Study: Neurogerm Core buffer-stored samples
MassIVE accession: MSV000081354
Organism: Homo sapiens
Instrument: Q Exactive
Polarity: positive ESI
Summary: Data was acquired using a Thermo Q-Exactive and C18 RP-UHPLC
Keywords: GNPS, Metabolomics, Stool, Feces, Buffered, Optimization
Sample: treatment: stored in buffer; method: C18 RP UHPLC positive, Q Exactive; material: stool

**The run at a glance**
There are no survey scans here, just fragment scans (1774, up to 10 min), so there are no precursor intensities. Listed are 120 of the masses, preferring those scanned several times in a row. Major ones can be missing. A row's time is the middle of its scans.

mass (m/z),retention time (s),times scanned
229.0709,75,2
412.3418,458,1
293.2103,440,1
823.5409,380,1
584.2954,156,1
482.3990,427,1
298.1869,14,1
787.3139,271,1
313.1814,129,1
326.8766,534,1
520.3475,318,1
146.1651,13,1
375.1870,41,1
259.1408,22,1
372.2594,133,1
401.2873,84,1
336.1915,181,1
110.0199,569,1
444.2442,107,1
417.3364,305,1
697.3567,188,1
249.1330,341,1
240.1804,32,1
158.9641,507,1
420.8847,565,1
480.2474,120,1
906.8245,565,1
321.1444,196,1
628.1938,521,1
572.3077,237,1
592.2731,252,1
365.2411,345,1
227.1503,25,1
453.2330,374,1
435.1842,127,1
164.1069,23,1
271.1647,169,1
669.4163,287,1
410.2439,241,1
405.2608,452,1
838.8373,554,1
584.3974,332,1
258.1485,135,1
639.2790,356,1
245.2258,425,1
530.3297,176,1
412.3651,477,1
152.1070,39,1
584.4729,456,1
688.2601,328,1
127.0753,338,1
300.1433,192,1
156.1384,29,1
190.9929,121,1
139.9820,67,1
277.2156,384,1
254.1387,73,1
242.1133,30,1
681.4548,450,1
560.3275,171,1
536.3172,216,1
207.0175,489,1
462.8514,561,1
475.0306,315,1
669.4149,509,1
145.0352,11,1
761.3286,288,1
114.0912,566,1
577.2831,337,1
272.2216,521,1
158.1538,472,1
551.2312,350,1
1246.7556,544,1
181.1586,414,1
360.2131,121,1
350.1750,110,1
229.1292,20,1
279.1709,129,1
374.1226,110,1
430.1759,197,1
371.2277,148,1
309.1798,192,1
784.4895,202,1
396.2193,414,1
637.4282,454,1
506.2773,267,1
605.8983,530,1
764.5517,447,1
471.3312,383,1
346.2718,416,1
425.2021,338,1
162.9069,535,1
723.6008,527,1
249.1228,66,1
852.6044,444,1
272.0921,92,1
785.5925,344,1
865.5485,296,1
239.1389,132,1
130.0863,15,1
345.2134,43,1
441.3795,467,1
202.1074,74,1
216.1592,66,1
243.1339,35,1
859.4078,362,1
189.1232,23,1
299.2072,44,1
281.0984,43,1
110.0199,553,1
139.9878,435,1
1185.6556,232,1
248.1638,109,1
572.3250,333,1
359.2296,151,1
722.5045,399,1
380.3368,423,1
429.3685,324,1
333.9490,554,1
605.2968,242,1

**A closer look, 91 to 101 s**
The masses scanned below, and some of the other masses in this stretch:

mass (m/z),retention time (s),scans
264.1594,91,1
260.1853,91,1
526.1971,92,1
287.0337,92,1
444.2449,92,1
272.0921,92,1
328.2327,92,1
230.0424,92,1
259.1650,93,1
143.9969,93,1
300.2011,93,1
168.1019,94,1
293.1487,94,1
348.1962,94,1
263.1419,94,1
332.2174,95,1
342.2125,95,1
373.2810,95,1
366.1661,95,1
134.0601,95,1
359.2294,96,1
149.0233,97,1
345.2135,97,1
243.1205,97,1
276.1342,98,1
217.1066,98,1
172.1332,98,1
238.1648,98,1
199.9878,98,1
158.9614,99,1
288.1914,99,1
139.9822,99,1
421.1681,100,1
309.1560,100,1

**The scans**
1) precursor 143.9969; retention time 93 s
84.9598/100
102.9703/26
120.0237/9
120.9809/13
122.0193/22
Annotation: Likely inorganic or metal-containing ion. Estimated probability 0.80.

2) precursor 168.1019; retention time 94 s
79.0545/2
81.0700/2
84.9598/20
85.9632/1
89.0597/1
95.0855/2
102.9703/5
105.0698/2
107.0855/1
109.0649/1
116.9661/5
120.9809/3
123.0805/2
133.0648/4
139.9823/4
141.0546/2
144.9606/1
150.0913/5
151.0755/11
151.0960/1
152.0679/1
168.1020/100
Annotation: The ion is C9H14NO2+.

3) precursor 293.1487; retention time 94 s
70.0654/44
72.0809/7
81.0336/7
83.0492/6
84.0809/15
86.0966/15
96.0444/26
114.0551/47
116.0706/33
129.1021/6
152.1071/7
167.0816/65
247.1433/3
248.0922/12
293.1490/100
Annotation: The ion is C15H21N2O4+. Estimated probability 0.99.
Chance of each structure for C15H20N2O4 [M+H]+: O=C(O)C1CCCN1C(=O)CCCCn1ccccc1=O (0.18); none of these (0.82)
Fragment ions: 70.0654 = C4H8N+; 72.0809 = C4H10N+; 81.0336 = C5H5O+; 83.0492 = C5H7O+; 84.0809 = C5H10N+; 86.0966 = C5H12N+; 96.0444 = C5H6NO+; 114.0551 = C5H8NO2+; 116.0706 = C5H10NO2+; 129.1021 = C6H13N2O+; 152.1071 = C9H14NO+; 167.0816 = C8H11N2O2+; 247.1433 = C14H19N2O2+; 248.0922 = C13H14NO4+; 293.1490 = C15H21N2O4+ precursor

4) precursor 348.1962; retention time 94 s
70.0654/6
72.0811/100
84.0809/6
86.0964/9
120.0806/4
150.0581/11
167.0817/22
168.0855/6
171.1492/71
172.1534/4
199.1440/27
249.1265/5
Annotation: [M+H]+ of C15H29N3O4S; a weak lead is Val-Val-Met, CSCCC(NC(=O)C(NC(=O)C(N)C(C)C)C(C)C)C(=O)O or something close to it. Estimated probability 0.53.
Fragment ions: 70.0654 = C4H8N+; 72.0811 = C4H10N+; 84.0809 = C5H10N+; 86.0964 = C5H12N+; 120.0806 = C8H10N+; 150.0581 = C5H12NO2S+; 167.0817 = C8H11N2O2+; 171.1492 = C9H19N2O+; 199.1440 = C10H19N2O2+; 249.1265 = C10H21N2O3S+

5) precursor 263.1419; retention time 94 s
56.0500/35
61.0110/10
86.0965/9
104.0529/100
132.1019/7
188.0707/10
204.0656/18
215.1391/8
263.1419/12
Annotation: C11H23N2O3S+; most likely C11H22N2O3S as [M+H]+. No structure assigned. Estimated probability 0.99. Class: Carboxylic acids and derivatives.
Fragment ions: 56.0500 = C3H6N+; 61.0110 = C2H5S+; 86.0965 = C5H12N+; 104.0529 = C4H10NS+; 132.1019 = C6H14NO2+; 215.1391 = C10H19N2O3+; 263.1419 = C11H23N2O3S+ precursor

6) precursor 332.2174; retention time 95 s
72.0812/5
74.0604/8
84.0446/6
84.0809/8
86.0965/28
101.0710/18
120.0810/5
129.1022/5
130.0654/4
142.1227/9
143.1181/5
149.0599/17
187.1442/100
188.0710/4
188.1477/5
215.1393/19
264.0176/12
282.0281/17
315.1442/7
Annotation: C15H30N3O5+; most likely C15H29N3O5 as [M+H]+. No structure assigned. Estimated probability 0.96.
Chance of each structure for C15H29N3O5 [M+H]+: Thr-Leu-Val, CC(C)CC(NC(=O)C(N)C(C)O)C(=O)NC(C(=O)O)C(C)C (0.16); Thr-Ile-Val, CCC(C)C(NC(=O)C(N)C(C)O)C(=O)NC(C(=O)O)C(C)C (0.11); none of these (0.73)
Fragment ions: 72.0812 = C4H10N+; 74.0604 = C3H8NO+; 84.0446 = C4H6NO+; 84.0809 = C5H10N+; 86.0965 = C5H12N+; 101.0710 = C4H9N2O+; 120.0810 = C8H10N+; 129.1022 = C6H13N2O+; 130.0654 = C9H8N+; 142.1227 = C8H16NO+; 143.1181 = C7H15N2O+; 149.0599 = C9H9O2+; 187.1442 = C9H19N2O2+; 215.1393 = C10H19N2O3+

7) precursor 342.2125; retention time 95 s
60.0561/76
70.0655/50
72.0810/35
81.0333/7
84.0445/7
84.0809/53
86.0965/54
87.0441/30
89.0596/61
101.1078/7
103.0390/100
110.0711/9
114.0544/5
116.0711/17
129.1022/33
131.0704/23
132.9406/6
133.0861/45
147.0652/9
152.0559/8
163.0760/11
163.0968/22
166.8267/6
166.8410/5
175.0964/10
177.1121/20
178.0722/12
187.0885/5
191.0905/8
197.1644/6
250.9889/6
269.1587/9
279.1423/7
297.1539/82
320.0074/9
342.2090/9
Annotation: Ion formula probably C14H32NO8+. A better scan would help confirm this. Estimated probability 0.89.
Fragment ions: 81.0333 = C5H5O+; 87.0441 = C4H7O2+; 89.0596 = C4H9O2+; 103.0390 = C4H7O3+; 131.0704 = C6H11O3+; 133.0861 = C6H13O3+; 147.0652 = C6H11O4+; 152.0559 = C4H10NO5+; 163.0760 = C10H11O2+; 163.0968 = C7H15O4+; 175.0964 = C8H15O4+; 177.1121 = C8H17O4+; 269.1587 = C11H25O7+; 297.1539 = C12H25O8+; 342.2090 = C14H32NO8+ precursor

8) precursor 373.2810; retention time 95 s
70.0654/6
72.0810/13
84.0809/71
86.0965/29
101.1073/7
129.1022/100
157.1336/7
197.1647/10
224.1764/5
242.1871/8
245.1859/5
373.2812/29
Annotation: [M+H]+ of C18H36N4O4; a weak lead is Lys-Ile-Leu, CCC(C)C(NC(=O)C(N)CCCCN)C(=O)NC(CC(C)C)C(=O)O or something close to it. Estimated probability 0.52. Class: Polypeptides.
Fragment ions: 70.0654 = C4H8N+; 72.0810 = C4H10N+; 84.0809 = C5H10N+; 86.0965 = C5H12N+; 101.1073 = C5H13N2+; 129.1022 = C6H13N2O+; 157.1336 = C8H17N2O+; 197.1647 = C11H21N2O+; 224.1764 = C12H22N3O+; 242.1871 = C12H24N3O2+; 245.1859 = C12H25N2O3+; 373.2812 = C18H37N4O4+ precursor

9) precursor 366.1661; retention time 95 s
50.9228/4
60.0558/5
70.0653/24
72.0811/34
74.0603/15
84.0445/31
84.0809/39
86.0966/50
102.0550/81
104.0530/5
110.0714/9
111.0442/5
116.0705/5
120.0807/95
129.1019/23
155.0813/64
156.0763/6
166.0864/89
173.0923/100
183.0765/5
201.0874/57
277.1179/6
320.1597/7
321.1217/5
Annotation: [M+H]+ of C17H23N3O6; a weak lead is Glu-Ala-Phe, CC(NC(=O)C(N)CCC(=O)O)C(=O)NC(Cc1ccccc1)C(=O)O or something close to it. Estimated probability 0.52.
Chance of each structure for C17H23N3O6 [M+H]+: Glu-Ala-Phe, CC(NC(=O)C(N)CCC(=O)O)C(=O)NC(Cc1ccccc1)C(=O)O (0.42); none of these (0.58)
Fragment ions: 70.0653 = C4H8N+; 72.0811 = C4H10N+; 74.0603 = C3H8NO+; 84.0445 = C4H6NO+; 84.0809 = C5H10N+; 86.0966 = C5H12N+; 102.0550 = C4H8NO2+; 110.0714 = C5H8N3+; 111.0442 = C6H7O2+; 116.0705 = C5H10NO2+; 120.0807 = C8H10N+; 129.1019 = C6H13N2O+; 155.0813 = C7H11N2O2+; 156.0763 = C6H10N3O2+; 166.0864 = C9H12NO2+; 173.0923 = C7H13N2O3+; 183.0765 = C8H11N2O3+; 201.0874 = C8H13N2O4+; 277.1179 = C14H17N2O4+; 320.1597 = C16H22N3O4+

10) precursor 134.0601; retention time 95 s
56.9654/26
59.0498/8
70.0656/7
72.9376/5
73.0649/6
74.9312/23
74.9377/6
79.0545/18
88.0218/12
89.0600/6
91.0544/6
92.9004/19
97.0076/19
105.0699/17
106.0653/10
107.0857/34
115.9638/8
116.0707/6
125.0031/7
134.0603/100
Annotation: Ion formula probably C8H8NO+.

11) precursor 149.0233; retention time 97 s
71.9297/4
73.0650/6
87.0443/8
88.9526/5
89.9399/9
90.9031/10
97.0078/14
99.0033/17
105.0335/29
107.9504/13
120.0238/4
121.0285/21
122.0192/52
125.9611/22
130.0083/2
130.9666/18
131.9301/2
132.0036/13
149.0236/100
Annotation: Ion formula probably C8H5O3+. This spectrum alone may not be enough to confirm it.

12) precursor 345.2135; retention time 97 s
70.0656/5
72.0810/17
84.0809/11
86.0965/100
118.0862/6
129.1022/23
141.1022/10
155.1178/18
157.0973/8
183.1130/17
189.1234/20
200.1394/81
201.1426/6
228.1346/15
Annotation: [M+H]+ of C15H28N4O5; a weak lead is Asn-Ile-Val, CCC(C)C(NC(=O)C(N)CC(N)=O)C(=O)NC(C(=O)O)C(C)C or something close to it. Estimated probability 0.52.
Chance of each structure for C15H28N4O5 [M+H]+: Asn-Ile-Val, CCC(C)C(NC(=O)C(N)CC(N)=O)C(=O)NC(C(=O)O)C(C)C (0.29); Asn-Leu-Val, CC(C)CC(NC(=O)C(N)CC(N)=O)C(=O)NC(C(=O)O)C(C)C (0.07); none of these (0.64)
Fragment ions: 70.0656 = C4H8N+; 72.0810 = C4H10N+; 84.0809 = C5H10N+; 86.0965 = C5H12N+; 118.0862 = C5H12NO2+; 129.1022 = C6H13N2O+; 141.1022 = C7H13N2O+; 155.1178 = C8H15N2O+; 157.0973 = C7H13N2O2+; 183.1130 = C9H15N2O2+; 189.1234 = C8H17N2O3+; 200.1394 = C9H18N3O2+; 228.1346 = C10H18N3O3+

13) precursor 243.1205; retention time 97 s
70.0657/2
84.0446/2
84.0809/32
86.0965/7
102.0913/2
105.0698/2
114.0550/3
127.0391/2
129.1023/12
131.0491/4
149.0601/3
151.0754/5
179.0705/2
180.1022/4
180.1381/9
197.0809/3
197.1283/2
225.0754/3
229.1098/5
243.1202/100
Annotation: Small ions: 105.0698 C8H9+, 102.0913 C5H12NO+, 86.0965 C5H12N+, 84.0809 C5H10N+, 84.0446 C4H6NO+, 70.0657 C4H8N+. Possible markers: 86.0965 (leucine or isoleucine immonium), 84.0809 (lysine or pipecolate immonium).

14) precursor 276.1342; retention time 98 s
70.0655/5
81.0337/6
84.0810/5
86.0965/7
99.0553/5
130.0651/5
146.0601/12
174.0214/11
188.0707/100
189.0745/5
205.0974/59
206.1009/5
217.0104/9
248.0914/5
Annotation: Likely Alanyl-tryptophan, CC(N)C(=O)NC(Cc1c[nH]c2ccccc12)C(=O)O or a close isomer (C14H17N3O3, [M+H]+). Estimated probability 0.72. Class: Carboxylic acids and derivatives.
Fragment ions: 70.0655 = C4H8N+; 81.0337 = C5H5O+; 84.0810 = C5H10N+; 86.0965 = C5H12N+; 99.0553 = C4H7N2O+; 130.0651 = C9H8N+; 146.0601 = C9H8NO+; 188.0707 = C11H10NO2+; 205.0974 = C11H13N2O2+

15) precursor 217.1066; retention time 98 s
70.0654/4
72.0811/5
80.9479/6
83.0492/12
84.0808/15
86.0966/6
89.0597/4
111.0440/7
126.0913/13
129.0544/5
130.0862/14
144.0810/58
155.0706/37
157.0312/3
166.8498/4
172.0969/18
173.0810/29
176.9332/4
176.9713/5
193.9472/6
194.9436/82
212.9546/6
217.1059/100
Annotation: Small ions: 172.0969 C8H14NO3+, 155.0706 C8H11O3+, 126.0913 C7H12NO+, 111.0440 C6H7O2+, 89.0597 C4H9O2+, 86.0966 C5H12N+, 84.0808 C5H10N+, 83.0492 C5H7O+, 72.0811 C4H10N+. Possible markers: 84.0808 (lysine or pipecolate immonium).

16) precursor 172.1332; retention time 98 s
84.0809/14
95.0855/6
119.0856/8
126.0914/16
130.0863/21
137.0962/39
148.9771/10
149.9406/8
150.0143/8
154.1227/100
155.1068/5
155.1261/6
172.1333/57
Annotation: [M+H]+ of C9H17NO2. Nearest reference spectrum gabapentin, OC(=O)CC1(CN)CCCCC1; the fit is partial, so an isomer is as likely.
Fragment ions: 95.0855 = C7H11+; 119.0856 = C9H11+; 137.0962 = C9H13O+; 154.1227 = C9H16NO+; 155.1068 = C9H15O2+; 172.1333 = C9H18NO2+ precursor

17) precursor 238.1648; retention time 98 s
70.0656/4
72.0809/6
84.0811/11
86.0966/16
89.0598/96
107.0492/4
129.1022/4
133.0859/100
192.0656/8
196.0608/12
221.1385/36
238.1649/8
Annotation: The ion is C10H24NO5+. Estimated probability 1.00. Class: Organooxygen compounds.
Fragment ions: 89.0598 = C4H9O2+; 107.0492 = C7H7O+; 133.0859 = C6H13O3+; 221.1385 = C10H21O5+; 238.1649 = C10H24NO5+ precursor

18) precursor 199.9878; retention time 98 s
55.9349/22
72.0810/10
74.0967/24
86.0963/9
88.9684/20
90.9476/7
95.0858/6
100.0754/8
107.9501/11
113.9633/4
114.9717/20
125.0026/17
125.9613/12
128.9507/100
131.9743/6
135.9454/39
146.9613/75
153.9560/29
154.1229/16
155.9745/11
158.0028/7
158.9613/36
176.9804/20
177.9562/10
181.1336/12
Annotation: Likely inorganic or metal-containing ion. Estimated probability 0.80.

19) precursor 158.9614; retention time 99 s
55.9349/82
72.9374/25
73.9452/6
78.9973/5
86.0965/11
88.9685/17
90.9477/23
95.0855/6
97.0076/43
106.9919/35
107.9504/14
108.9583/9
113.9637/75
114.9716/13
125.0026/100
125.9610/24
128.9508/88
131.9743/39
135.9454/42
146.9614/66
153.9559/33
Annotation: Likely salt cluster ion. Estimated probability 0.80.

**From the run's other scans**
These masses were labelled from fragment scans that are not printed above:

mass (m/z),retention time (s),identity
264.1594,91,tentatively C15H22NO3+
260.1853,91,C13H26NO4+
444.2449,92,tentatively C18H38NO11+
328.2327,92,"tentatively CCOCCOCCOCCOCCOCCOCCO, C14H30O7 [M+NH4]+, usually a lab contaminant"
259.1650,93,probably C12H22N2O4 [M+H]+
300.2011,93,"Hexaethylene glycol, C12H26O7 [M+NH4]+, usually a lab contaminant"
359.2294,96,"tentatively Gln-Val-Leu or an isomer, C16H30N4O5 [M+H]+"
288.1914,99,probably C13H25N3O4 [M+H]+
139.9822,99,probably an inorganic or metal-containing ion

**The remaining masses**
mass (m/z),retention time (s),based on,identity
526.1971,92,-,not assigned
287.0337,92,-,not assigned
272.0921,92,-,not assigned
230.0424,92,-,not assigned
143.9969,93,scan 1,probably an inorganic or metal-containing ion
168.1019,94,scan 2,probably C9H14NO2+
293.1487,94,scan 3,C15H21N2O4+
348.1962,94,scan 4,"tentatively Val-Val-Met or an isomer, C15H29N3O4S [M+H]+"
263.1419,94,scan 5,probably C11H22N2O3S [M+H]+
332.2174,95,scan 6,probably C15H29N3O5 [M+H]+
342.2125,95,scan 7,tentatively C14H32NO8+
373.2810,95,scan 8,"tentatively Lys-Ile-Leu or an isomer, C18H36N4O4 [M+H]+"
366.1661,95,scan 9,"tentatively Glu-Ala-Phe or an isomer, C17H23N3O6 [M+H]+"
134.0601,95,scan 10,tentatively C8H8NO+
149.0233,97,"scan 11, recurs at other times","tentatively C8H5O3+ (perhaps background, or a peak's tail)"
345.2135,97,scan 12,"tentatively Asn-Ile-Val or an isomer, C15H28N4O5 [M+H]+"
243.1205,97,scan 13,not assigned
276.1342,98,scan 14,"likely Alanyl-tryptophan or an isomer, C14H17N3O3 [M+H]+"
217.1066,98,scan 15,not assigned
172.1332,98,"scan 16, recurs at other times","tentatively gabapentin or an isomer, C9H17NO2 [M+H]+ (perhaps background, or a peak's tail)"
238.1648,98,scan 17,C10H24NO5+
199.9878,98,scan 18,probably an inorganic or metal-containing ion
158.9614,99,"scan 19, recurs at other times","probably a salt cluster ion (perhaps background, or a peak's tail)"
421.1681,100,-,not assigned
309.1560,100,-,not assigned